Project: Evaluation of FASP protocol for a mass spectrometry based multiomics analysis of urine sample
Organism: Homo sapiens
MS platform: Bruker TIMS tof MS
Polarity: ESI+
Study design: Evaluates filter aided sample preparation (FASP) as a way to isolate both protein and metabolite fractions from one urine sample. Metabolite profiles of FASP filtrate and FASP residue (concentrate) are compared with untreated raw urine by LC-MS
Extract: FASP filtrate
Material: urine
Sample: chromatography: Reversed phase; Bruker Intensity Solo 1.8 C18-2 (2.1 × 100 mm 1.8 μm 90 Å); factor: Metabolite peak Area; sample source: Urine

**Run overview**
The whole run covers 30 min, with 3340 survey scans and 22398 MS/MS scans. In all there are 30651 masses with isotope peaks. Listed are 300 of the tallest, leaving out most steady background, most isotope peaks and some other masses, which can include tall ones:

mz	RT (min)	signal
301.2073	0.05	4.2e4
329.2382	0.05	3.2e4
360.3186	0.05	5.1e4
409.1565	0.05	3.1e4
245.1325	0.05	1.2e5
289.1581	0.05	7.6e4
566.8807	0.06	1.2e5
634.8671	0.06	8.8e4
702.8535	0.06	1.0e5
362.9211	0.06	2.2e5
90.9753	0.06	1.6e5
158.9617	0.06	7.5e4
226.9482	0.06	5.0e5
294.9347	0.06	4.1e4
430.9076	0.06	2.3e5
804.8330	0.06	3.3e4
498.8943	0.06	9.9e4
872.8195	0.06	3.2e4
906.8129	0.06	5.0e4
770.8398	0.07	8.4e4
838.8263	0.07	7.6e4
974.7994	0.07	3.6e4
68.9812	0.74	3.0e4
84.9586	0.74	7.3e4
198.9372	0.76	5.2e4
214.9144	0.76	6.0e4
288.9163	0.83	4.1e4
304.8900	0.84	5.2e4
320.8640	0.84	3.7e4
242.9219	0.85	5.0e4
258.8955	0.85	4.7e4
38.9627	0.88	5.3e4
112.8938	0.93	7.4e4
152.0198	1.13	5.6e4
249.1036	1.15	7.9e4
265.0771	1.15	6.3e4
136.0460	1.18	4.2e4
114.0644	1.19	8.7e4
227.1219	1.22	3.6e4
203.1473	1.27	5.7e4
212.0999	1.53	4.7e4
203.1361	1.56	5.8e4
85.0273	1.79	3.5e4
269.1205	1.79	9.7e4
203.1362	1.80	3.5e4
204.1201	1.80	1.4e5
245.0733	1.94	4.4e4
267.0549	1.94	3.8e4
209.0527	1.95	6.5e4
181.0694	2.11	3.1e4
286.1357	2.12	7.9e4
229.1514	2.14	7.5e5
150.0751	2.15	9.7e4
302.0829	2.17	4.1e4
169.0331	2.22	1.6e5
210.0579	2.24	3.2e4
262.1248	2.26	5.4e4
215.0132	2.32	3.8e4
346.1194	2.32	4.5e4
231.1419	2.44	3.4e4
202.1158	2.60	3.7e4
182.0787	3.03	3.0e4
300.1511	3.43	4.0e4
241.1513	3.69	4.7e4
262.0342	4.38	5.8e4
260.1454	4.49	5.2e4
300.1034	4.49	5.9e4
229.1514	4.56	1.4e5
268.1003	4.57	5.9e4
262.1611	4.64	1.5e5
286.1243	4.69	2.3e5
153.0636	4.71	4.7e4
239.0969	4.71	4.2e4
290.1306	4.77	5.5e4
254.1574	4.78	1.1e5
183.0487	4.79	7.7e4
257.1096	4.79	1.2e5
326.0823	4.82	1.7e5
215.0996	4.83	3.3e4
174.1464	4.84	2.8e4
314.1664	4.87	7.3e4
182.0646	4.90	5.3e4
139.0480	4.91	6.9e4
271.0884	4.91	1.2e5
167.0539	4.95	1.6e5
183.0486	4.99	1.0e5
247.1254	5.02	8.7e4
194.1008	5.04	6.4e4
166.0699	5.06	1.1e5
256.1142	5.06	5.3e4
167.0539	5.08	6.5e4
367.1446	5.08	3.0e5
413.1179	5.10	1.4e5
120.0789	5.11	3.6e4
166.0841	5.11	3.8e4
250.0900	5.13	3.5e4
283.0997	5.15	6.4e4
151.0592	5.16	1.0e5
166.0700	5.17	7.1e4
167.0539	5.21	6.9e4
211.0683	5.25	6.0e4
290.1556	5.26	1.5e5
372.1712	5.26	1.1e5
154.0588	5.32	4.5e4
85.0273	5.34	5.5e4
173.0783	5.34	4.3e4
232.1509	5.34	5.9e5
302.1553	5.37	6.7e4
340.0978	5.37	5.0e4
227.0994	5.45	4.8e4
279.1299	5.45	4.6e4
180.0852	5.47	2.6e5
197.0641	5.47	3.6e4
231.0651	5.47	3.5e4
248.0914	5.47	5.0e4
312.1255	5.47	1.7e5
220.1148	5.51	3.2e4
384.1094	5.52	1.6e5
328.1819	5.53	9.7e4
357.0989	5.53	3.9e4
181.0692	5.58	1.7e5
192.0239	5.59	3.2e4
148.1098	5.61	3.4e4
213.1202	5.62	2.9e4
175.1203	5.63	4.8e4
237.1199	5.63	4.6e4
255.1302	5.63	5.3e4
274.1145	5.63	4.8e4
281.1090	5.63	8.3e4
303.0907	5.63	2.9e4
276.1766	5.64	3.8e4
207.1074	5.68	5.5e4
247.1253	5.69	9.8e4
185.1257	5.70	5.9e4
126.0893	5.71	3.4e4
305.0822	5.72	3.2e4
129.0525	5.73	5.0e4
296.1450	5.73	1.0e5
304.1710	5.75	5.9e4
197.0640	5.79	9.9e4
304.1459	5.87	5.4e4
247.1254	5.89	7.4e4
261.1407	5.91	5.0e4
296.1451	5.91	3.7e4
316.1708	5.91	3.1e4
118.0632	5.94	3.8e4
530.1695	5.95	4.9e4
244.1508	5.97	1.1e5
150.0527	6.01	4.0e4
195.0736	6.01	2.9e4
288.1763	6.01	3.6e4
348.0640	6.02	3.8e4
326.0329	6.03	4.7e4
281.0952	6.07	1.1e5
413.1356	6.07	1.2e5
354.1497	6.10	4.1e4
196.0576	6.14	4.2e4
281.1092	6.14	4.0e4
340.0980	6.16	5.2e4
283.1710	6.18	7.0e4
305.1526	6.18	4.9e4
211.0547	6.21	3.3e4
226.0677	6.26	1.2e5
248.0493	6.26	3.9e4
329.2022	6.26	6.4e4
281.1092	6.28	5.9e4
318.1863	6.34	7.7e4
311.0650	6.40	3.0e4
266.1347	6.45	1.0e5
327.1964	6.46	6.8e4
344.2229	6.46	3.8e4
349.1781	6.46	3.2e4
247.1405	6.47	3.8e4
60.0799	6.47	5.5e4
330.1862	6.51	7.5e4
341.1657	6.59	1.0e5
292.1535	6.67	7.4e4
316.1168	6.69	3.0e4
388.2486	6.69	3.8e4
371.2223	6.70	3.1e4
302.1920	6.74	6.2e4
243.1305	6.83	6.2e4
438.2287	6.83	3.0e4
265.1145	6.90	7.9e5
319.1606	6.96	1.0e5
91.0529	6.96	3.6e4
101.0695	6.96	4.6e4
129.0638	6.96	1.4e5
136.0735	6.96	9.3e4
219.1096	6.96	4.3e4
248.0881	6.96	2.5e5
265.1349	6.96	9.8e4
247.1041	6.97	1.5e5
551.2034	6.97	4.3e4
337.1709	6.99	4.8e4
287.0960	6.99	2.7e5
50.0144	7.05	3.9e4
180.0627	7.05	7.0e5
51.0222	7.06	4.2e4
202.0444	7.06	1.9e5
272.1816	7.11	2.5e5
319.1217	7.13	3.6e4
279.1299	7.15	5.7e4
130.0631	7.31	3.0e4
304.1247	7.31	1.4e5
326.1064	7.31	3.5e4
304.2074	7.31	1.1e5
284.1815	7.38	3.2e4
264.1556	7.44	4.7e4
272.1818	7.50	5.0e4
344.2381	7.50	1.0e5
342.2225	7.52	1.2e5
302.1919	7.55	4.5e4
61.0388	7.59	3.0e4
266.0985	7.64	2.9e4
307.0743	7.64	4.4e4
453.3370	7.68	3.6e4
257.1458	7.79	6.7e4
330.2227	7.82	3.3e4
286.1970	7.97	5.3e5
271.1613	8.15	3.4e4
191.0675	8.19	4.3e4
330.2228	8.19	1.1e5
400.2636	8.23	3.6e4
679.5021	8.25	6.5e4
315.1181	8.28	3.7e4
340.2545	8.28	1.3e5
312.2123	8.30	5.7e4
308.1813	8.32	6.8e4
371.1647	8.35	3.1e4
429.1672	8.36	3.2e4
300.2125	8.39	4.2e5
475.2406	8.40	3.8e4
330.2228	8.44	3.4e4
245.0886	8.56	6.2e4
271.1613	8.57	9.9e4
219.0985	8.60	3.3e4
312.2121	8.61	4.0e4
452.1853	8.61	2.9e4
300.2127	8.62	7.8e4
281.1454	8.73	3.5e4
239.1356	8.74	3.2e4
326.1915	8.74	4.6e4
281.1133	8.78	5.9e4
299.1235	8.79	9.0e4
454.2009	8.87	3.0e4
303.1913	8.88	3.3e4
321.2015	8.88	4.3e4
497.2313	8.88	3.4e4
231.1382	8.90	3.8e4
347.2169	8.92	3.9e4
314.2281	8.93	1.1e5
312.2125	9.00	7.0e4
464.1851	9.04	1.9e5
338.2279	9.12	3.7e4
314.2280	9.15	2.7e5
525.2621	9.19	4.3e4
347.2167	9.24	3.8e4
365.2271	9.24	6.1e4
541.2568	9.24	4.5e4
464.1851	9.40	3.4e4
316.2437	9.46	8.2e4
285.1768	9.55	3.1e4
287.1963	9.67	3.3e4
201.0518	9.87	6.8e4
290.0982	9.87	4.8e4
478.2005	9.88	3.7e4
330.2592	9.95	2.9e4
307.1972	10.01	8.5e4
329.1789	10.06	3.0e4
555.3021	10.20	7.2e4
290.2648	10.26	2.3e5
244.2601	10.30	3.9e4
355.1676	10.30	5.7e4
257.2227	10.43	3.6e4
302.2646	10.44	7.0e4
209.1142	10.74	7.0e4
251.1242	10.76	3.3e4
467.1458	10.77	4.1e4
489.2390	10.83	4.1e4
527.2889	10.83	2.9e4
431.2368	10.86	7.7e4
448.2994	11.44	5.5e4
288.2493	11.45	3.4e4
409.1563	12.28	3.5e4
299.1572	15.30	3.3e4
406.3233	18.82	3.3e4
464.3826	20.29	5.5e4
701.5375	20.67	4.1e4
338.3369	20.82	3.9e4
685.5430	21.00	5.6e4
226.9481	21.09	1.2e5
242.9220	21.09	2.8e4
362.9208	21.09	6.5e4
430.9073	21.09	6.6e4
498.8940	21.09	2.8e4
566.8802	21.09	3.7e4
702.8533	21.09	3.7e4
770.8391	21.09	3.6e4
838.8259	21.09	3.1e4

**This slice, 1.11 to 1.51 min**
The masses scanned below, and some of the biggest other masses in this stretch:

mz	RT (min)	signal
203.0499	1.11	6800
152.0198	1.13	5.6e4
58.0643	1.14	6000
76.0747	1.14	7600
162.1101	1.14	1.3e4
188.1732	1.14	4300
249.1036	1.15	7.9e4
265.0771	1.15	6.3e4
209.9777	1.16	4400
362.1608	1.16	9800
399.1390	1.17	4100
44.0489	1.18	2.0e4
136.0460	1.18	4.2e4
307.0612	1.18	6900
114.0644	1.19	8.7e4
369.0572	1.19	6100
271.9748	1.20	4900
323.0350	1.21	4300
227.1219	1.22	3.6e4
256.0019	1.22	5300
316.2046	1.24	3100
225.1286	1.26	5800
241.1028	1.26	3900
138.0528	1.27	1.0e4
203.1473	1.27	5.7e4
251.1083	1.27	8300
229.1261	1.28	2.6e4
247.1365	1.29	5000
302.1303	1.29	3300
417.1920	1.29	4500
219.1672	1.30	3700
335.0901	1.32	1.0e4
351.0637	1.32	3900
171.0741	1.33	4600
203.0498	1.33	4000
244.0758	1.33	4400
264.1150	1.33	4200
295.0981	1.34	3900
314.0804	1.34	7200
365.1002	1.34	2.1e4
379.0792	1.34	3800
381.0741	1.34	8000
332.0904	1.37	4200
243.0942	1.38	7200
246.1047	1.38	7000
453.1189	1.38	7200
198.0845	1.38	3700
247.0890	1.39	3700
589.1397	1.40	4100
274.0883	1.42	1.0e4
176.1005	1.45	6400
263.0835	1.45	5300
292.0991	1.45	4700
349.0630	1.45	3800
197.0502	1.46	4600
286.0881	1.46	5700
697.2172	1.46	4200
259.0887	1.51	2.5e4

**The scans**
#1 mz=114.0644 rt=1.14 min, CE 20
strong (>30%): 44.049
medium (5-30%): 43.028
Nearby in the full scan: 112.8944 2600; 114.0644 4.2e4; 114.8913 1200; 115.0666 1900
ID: Composition C4H8N3O+; not identified further. May be an in-source fragment. Confidence 1.00.
Peak formulas, by exact mass:
  m/z 44.049 C2H6N+ (C2H2N2O lost)

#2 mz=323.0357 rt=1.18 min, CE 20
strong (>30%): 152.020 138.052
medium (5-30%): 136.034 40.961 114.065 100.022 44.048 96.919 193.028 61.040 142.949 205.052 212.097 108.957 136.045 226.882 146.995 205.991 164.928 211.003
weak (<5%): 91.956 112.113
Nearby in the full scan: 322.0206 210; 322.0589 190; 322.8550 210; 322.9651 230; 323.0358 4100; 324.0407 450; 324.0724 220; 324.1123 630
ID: By mass alone: 44.048 C2H6N+. No formula scored well. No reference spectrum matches.

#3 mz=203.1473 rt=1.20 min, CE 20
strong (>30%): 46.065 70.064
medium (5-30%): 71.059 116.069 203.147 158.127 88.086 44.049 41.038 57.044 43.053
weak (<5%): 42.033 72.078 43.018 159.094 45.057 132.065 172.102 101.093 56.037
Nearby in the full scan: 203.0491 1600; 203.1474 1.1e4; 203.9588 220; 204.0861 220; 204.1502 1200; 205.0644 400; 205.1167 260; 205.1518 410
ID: Likely formula C8H18N4O2 ([M+H]+, ion C8H19N4O2+). Confidence 0.96.
Peak formulas, by exact mass:
  m/z 41.038 C3H5+ (C5H14N4O2 lost)
  m/z 43.053 C3H7+ (C5H12N4O2 lost)
  m/z 44.049 C2H6N+ (C6H13N3O2 lost)
  m/z 46.065 C2H8N+ (C6H11N3O2 lost)
  m/z 57.044 C2H5N2+ (C6H14N2O2 lost)
  m/z 70.064 C4H8N+ (C4H11N3O2 lost)
  m/z 71.059 C3H7N2+ (C5H12N2O2 lost)
  m/z 88.086 C3H10N3+ (C5H9NO2 lost)
  m/z 116.069 C5H10NO2+ (C3H9N3 lost)
  m/z 158.127 C7H16N3O+ (CH3NO lost)
  m/z 203.147 C8H19N4O2+ precursor

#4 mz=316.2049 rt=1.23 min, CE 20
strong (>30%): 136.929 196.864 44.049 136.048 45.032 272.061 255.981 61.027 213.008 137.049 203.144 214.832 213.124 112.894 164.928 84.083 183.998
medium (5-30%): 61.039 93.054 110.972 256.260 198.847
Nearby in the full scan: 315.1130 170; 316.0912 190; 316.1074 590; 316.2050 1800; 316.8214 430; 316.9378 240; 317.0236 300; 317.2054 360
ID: By mass alone: 93.054 C3H9O3+, 61.027 C2H5O2+, 45.032 C2H5O+, 44.049 C2H6N+. No formula scored well. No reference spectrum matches. The spectrum may be mixed.

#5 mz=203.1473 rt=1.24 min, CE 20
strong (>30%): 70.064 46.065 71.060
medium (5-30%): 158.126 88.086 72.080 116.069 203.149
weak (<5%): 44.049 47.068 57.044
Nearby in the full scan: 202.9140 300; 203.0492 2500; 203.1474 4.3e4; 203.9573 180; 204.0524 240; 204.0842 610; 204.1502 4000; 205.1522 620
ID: Composition C8H19N4O2+; not identified further. Confidence 1.00. Class: Carboxylic acids and derivatives.
Peak formulas, by exact mass:
  m/z 44.049 C2H6N+ (C6H13N3O2 lost)
  m/z 46.065 C2H8N+ (C6H11N3O2 lost)
  m/z 70.064 C4H8N+ (C4H11N3O2 lost)
  m/z 71.060 C3H7N2+ (C5H12N2O2 lost)
  m/z 72.080 C4H10N+ (C4H9N3O2 lost)
  m/z 88.086 C3H10N3+ (C5H9NO2 lost)
  m/z 116.069 C5H10NO2+ (C3H9N3 lost)
  m/z 203.149 C8H19N4O2+ precursor

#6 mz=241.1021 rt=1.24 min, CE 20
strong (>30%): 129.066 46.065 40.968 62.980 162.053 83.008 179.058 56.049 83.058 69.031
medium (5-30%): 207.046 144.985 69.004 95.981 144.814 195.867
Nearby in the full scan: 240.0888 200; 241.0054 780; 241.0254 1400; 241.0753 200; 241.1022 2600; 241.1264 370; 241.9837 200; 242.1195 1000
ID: Comes out with scan 3, and the two masses fit one molecule, C8H18N4O2, as [M+H]+ there and [M+K]+ here. From this scan alone: By mass alone: 56.049 C3H6N+, 46.065 C2H8N+. No formula scored well. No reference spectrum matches. The spectrum may be mixed.

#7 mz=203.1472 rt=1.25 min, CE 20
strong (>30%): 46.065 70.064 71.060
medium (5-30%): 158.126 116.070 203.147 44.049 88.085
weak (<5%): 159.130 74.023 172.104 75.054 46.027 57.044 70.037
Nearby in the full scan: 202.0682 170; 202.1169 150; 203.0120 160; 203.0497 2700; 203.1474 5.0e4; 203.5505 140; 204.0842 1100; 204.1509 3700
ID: Likely formula C8H18N4O2 ([M+H]+, ion C8H19N4O2+). Confidence 0.97. Class: Carboxylic acids and derivatives.
Peak formulas, by exact mass:
  m/z 44.049 C2H6N+ (C6H13N3O2 lost)
  m/z 46.065 C2H8N+ (C6H11N3O2 lost)
  m/z 70.064 C4H8N+ (C4H11N3O2 lost)
  m/z 71.060 C3H7N2+ (C5H12N2O2 lost)
  m/z 88.085 C3H10N3+ (C5H9NO2 lost)
  m/z 116.070 C5H10NO2+ (C3H9N3 lost)
  m/z 158.126 C7H16N3O+ (CH3NO lost)
  m/z 203.147 C8H19N4O2+ precursor

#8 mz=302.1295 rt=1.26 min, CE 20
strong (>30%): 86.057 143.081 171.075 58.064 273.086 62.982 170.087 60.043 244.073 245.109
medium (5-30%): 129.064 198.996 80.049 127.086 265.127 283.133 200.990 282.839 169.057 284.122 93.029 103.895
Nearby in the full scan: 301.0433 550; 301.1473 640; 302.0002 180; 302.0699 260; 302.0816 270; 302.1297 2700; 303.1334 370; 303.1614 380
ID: Losses from the precursor: H2O to 284.122, C5H8O4 to 170.087. By mass alone: 60.043 C2H6NO+, 58.064 C3H8N+. No formula scored well. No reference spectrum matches.

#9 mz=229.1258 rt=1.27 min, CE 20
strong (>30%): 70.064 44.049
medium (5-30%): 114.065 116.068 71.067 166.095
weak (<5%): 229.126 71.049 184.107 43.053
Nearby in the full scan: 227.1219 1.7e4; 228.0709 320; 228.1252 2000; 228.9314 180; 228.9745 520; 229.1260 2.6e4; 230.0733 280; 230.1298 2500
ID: Likely formula C9H16N4O3 ([M+H]+, ion C9H17N4O3+). Confidence 0.99.
Possible structures for C9H16N4O3 [M+H]+ (probability):
  CC1NC(=NCCCC(N)C(=O)O)N=C1O (0.23)
  CN1CC(=O)NC1=NCCCC(N)C(=O)O (in silico) (0.05)
  CC1N=C(NC(CCCN)C(=O)O)NC1=O (0.04)
  other (0.68)
Peak formulas, by exact mass:
  m/z 44.049 C2H6N+ (C7H11N3O3 lost)
  m/z 70.064 C4H8N+ (C5H9N3O3 lost)
  m/z 114.065 C4H8N3O+ (C5H9NO2 lost)
  m/z 166.095 C8H12N3O+ (CH5NO2 lost)

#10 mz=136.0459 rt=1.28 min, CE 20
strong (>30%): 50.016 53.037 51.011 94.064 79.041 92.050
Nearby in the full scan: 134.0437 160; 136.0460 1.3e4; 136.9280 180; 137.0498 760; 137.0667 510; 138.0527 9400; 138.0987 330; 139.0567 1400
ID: Appears at about the same time as scan 1, and the two masses fit one molecule, C4H7N3O, as [M+H]+ there and [M+Na]+ here. Likely Creatinine, CN1CC(=O)NC1=N (C4H7N3O, [M+Na]+). Another ion of the same compound would help confirm this. Confidence 0.76.

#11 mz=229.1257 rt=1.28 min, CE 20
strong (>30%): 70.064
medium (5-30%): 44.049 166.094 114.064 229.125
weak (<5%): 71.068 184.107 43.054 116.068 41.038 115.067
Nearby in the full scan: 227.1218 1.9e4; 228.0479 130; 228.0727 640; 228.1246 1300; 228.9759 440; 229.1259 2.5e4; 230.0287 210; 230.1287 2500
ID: Likely formula C9H16N4O3 ([M+H]+, ion C9H17N4O3+). Confidence 0.98. Class: Carboxylic acids and derivatives.
Possible structures for C9H16N4O3 [M+H]+ (probability):
  CC1NC(=NCCCC(N)C(=O)O)N=C1O (0.23)
  CN1CC(=O)NC1=NCCCC(N)C(=O)O (in silico) (0.05)
  CC1N=C(NC(CCCN)C(=O)O)NC1=O (0.04)
  other (0.68)
Peak formulas, by exact mass:
  m/z 44.049 C2H6N+ (C7H11N3O3 lost)
  m/z 70.064 C4H8N+ (C5H9N3O3 lost)

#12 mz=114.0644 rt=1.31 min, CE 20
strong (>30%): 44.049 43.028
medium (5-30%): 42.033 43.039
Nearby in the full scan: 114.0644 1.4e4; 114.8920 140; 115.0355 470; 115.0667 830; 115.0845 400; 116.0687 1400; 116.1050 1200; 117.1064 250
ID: Elutes with scan 10, and together they fit one molecule, C4H7N3O, as [M+Na]+ there and [M+H]+ here. That would make the ion C4H8N3O+.
Peak formulas, by exact mass:
  m/z 42.033 C2H4N+ (C2H4N2O lost)
  m/z 44.049 C2H6N+ (C2H2N2O lost)

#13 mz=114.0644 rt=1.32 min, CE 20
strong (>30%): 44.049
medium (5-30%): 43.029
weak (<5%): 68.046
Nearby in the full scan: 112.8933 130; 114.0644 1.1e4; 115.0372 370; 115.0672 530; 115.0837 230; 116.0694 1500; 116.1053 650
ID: Comes out with scan 10, and together they fit one molecule, C4H7N3O, as [M+Na]+ there and [M+H]+ here. The ion is then C4H8N3O+.
Peak formulas, by exact mass:
  m/z 44.049 C2H6N+ (C2H2N2O lost)

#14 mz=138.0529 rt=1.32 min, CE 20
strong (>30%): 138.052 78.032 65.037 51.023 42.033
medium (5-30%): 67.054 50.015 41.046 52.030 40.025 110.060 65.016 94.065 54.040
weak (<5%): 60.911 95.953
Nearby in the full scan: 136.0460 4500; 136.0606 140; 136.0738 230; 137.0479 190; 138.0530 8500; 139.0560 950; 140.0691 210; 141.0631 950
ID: Losses from the precursor: CO to 110.060, C2H4O2 to 78.032. Ranked ion formulas (unconfirmed): C7H8NO2+ 0.71. If C7H8NO2+: fragments: 110.060 C6H8NO+, 94.065 C6H8N+, 78.032 C5H4N+, 67.054 C5H7+, 65.037 C5H5+, 51.023 C4H3+, 42.033 C2H4N+. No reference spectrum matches.

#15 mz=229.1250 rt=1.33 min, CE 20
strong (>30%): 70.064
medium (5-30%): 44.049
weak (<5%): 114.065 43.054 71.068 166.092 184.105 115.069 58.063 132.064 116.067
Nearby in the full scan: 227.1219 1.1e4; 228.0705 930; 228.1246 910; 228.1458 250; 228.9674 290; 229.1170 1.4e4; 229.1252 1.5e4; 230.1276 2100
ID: Likely formula C9H16N4O3 ([M+H]+, ion C9H17N4O3+). Confidence 0.98.
Possible structures for C9H16N4O3 [M+H]+ (probability):
  CC1NC(=NCCCC(N)C(=O)O)N=C1O (0.23)
  CN1CC(=O)NC1=NCCCC(N)C(=O)O (in silico) (0.05)
  CC1N=C(NC(CCCN)C(=O)O)NC1=O (0.04)
  other (0.68)
Peak formulas, by exact mass:
  m/z 43.054 C3H7+ (C6H10N4O3 lost)
  m/z 44.049 C2H6N+ (C7H11N3O3 lost)
  m/z 70.064 C4H8N+ (C5H9N3O3 lost)
  m/z 114.065 C4H8N3O+ (C5H9NO2 lost)

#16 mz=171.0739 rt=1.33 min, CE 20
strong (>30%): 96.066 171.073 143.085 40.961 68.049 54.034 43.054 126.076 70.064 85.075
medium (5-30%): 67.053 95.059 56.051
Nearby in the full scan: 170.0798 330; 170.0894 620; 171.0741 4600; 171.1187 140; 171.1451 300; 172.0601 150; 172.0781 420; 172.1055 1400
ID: Losses from the precursor: C3H2O3 to 85.075. By mass alone: 85.075 C4H9N2+, 70.064 C4H8N+, 56.051 C3H6N+, 43.054 C3H7+. Often a marker: 70.064 (proline immonium); isomers are possible. No formula scored well. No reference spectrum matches.

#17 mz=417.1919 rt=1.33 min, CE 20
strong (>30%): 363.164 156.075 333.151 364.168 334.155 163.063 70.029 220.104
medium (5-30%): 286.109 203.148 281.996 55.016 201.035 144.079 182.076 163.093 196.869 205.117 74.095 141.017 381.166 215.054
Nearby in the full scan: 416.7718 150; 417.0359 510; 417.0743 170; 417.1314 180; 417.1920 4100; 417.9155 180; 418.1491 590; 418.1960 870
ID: Losses from the precursor: 3 H2O to 363.164. By mass alone: 74.095 C4H12N+, 70.029 C3H4NO+, 55.016 C3H3O+. No formula scored well. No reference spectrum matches.

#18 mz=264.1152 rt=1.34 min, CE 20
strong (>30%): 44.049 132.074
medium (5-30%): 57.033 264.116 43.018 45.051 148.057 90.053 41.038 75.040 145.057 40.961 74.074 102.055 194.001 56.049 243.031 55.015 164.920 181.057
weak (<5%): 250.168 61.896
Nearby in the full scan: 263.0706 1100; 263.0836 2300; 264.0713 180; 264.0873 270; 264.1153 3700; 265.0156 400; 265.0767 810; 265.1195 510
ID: Losses from the precursor: C5H8O4 to 132.074. By mass alone: 90.053 C3H8NO2+, 57.033 C3H5O+, 56.049 C3H6N+, 44.049 C2H6N+, 43.018 C2H3O+, 41.038 C3H5+. No formula scored well. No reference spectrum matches.

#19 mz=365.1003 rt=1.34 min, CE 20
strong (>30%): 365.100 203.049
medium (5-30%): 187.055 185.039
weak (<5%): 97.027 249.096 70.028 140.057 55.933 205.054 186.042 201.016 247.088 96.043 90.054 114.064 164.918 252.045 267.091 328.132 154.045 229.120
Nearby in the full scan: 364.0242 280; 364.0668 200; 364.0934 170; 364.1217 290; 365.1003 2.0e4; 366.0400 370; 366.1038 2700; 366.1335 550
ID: Best ion formula, uncertain: C12H22NaO11+. This scan alone may not settle the call. Confidence 0.82.
Peak formulas, by exact mass:
  m/z 185.039 C6H10NaO5+ (C6H12O6 lost)
  m/z 187.055 C6H12NaO5+ (C6H10O6 lost)
  m/z 203.049 C6H12NaO6+ (C6H10O5 lost)
  m/z 365.100 C12H22NaO11+ precursor

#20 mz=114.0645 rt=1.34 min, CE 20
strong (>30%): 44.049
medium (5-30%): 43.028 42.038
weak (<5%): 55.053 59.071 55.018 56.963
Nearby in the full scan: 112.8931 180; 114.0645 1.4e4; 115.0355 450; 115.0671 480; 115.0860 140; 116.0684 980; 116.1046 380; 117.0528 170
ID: Appears at about the same time as scan 10, and the two masses fit one molecule, C4H7N3O, as [M+Na]+ there and [M+H]+ here. [M+H]+ of C4H7N3O; best candidate, uncertain: Creatinine, CN1CC(=O)NC1=N. Confidence 0.70.
Possible structures for C4H7N3O [M+H]+ (probability):
  Creatinine, CN1CC(=O)NC1=N (0.70)
  other (0.30)
Peak formulas, by exact mass:
  m/z 44.049 C2H6N+ (C2H2N2O lost)
  m/z 55.018 C3H3O+ (CH5N3 lost)

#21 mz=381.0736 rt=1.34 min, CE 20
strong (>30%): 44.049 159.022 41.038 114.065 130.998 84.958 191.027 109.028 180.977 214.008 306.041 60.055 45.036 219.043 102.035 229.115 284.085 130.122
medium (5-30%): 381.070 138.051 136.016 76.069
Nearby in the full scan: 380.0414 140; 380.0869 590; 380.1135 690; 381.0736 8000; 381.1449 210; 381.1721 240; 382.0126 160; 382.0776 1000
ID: Losses from the precursor: C2H5NO2 to 306.041. By mass alone: 44.049 C2H6N+, 41.038 C3H5+. No formula scored well. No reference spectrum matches.

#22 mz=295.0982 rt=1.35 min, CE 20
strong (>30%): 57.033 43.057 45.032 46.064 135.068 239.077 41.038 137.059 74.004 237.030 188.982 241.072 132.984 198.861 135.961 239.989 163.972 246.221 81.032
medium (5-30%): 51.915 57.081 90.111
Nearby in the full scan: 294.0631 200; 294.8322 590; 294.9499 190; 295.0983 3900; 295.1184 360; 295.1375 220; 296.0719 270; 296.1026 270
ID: By mass alone: 57.033 C3H5O+, 46.064 C2H8N+, 45.032 C2H5O+, 41.038 C3H5+. No formula scored well. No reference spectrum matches.

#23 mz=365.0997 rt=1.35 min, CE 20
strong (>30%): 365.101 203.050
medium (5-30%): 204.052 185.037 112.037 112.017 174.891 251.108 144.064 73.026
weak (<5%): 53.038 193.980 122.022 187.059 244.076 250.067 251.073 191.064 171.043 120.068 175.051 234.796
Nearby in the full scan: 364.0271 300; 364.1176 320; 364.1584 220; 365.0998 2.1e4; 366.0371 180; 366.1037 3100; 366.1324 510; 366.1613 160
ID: Best ion formula, uncertain: C12H22NaO11+. This scan alone may not settle the call. Confidence 0.83.
Peak formulas, by exact mass:
  m/z 53.038 C4H5+
  m/z 171.043 C11H7O2+
  m/z 187.059 C8H11O5+
  m/z 203.050 C6H12NaO6+ (C6H10O5 lost)
  m/z 365.101 C12H22NaO11+ precursor

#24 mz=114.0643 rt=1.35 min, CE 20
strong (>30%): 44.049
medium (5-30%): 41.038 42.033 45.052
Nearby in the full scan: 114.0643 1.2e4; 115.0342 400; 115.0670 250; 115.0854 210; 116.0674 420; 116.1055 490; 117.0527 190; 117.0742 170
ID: Elutes with scan 10, and together they fit one molecule, C4H7N3O, as [M+Na]+ there and [M+H]+ here. [M+H]+ of C4H7N3O; best candidate, uncertain: Creatinine, CN1CC(=O)NC1=N. Confidence 0.67.
Possible structures for C4H7N3O [M+H]+ (probability):
  Creatinine, CN1CC(=O)NC1=N (0.67)
  other (0.33)
Peak formulas, by exact mass:
  m/z 41.038 C3H5+ (CH3N3O lost)
  m/z 42.033 C2H4N+ (C2H4N2O lost)
  m/z 44.049 C2H6N+ (C2H2N2O lost)

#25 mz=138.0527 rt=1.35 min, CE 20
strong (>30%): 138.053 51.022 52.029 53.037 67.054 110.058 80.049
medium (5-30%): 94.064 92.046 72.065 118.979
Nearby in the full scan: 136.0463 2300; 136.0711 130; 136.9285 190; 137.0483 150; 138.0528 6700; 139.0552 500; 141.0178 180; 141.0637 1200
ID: Composition C7H8NO2+; not identified further. Confidence 1.00. Class: Pyridines and derivatives.
Peak formulas, by exact mass:
  m/z 51.022 C4H3+ (C3H5NO2 lost)
  m/z 53.037 C4H5+ (C3H3NO2 lost)
  m/z 67.054 C5H7+ (C2HNO2 lost)
  m/z 80.049 C5H6N+ (C2H2O2 lost)
  m/z 94.064 C6H8N+ (CO2 lost)
  m/z 110.058 C6H8NO+ (CO lost)
  m/z 138.053 C7H8NO2+ precursor

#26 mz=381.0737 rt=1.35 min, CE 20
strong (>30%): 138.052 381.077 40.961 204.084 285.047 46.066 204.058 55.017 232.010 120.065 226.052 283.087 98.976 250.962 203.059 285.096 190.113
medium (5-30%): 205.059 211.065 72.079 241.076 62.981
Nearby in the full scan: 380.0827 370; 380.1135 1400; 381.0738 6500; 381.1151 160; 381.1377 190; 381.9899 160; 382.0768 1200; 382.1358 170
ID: By mass alone: 72.079 C4H10N+, 55.017 C3H3O+, 46.066 C2H8N+. No formula scored well. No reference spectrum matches.

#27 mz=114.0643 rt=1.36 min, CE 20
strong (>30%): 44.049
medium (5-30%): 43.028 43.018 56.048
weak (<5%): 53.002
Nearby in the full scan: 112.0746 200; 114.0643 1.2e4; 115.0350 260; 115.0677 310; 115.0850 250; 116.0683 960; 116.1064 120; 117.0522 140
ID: Appears at about the same time as scan 10, and the two masses fit one molecule, C4H7N3O, as [M+Na]+ there and [M+H]+ here. Likely Creatinine, CN1CC(=O)NC1=N (C4H7N3O, [M+H]+). Confidence 0.71.
Possible structures for C4H7N3O [M+H]+ (probability):
  Creatinine, CN1CC(=O)NC1=N (0.71)
  Cc1[nH]c(N)nc1O (in silico) (0.03)
  other (0.26)
Peak formulas, by exact mass:
  m/z 43.018 C2H3O+ (C2H5N3 lost)
  m/z 44.049 C2H6N+ (C2H2N2O lost)
  m/z 53.002 C3HO+ (CH7N3 lost)
  m/z 56.048 C3H6N+ (CH2N2O lost)

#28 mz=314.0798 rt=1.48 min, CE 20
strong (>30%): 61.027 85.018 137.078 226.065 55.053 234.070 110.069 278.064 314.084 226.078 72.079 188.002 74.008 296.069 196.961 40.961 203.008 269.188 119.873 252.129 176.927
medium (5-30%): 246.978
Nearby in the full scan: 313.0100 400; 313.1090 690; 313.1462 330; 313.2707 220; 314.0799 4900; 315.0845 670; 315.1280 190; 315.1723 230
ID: Losses from the precursor: H2O to 296.069. By mass alone: 72.079 C4H10N+, 61.027 C2H5O2+, 55.053 C4H7+. No formula scored well. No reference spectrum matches.

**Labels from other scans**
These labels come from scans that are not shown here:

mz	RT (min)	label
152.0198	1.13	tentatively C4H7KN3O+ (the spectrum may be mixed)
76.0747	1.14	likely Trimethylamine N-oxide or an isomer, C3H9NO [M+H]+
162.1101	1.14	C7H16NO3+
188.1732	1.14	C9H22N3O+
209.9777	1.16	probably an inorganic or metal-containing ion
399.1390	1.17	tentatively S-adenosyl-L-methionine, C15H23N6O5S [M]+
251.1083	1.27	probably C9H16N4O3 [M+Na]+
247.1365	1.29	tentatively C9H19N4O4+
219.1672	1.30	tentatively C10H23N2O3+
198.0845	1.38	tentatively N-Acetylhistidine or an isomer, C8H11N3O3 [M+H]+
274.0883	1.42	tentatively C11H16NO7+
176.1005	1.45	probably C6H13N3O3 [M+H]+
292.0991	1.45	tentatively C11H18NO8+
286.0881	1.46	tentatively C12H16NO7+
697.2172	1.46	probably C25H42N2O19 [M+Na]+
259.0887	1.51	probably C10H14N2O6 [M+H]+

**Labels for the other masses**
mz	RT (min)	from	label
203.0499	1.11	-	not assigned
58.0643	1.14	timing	probably [M+H-H2O]+ of the molecule that gives 76.0747 (likely Trimethylamine N-oxide or an isomer)
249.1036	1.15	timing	probably [2M+Na]+ of the molecule that gives 152.0198 (tentatively C4H7N3O)
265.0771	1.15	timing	probably [2M+K]+ of the molecule that gives 152.0198 (tentatively C4H7N3O)
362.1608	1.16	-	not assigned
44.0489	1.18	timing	probably an in-source fragment of the molecule that gives 114.0644 (likely Creatinine)
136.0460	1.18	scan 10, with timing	probably [M+Na]+ of the molecule that gives 114.0644 (likely Creatinine)
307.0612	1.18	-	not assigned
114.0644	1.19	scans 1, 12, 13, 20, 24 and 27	likely Creatinine, C4H7N3O [M+H]+
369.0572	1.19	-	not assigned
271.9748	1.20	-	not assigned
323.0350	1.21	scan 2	not assigned
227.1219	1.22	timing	probably [2M+H]+ of the molecule that gives 114.0644 (likely Creatinine)
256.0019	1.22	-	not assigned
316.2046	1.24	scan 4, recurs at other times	not assigned (perhaps background, or a peak's tail)
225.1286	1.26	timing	probably [M+Na]+ of the molecule that gives 203.1473 (C8H18N4O2)
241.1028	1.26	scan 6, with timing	probably [M+K]+ of the molecule that gives 203.1473 (C8H18N4O2)
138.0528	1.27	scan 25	C7H8NO2+
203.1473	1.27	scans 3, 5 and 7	probably C8H18N4O2 [M+H]+
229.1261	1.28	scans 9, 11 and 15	probably C9H16N4O3 [M+H]+
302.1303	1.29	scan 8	not assigned
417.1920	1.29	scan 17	not assigned
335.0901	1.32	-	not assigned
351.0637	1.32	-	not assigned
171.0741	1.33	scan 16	not assigned
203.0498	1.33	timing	probably an in-source fragment of the molecule that gives 365.1002 (tentatively C12H22NaO11+)
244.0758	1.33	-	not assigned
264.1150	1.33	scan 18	not assigned
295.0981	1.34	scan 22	not assigned
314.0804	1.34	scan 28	not assigned
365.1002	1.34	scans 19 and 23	tentatively C12H22NaO11+
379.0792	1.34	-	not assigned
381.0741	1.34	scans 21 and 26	not assigned
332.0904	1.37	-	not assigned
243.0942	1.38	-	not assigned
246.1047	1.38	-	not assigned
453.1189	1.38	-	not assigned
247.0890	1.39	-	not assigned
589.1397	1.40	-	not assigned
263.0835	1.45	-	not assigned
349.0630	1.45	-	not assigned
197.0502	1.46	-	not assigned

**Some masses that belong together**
- At 1.13 min, 3 masses probably come from one molecule, C4H7N3O: 152.0198 [M+K]+, 249.1036 [2M+Na]+ and 265.0771 [2M+K]+.
- At 1.14 min, 2 masses probably come from one molecule, likely Trimethylamine N-oxide or an isomer (C3H9NO): 76.0747 [M+H]+ and 58.0643 [M+H-H2O]+.
- At 1.19 min, 4 masses probably come from one molecule, likely Creatinine (C4H7N3O): 114.0644 [M+H]+, 136.0460 [M+Na]+, 227.1219 [2M+H]+ and 44.0489 fragment.
- At 1.27 min, 3 masses probably come from one molecule, C8H18N4O2: 203.1473 [M+H]+, 225.1286 [M+Na]+ and 241.1028 [M+K]+.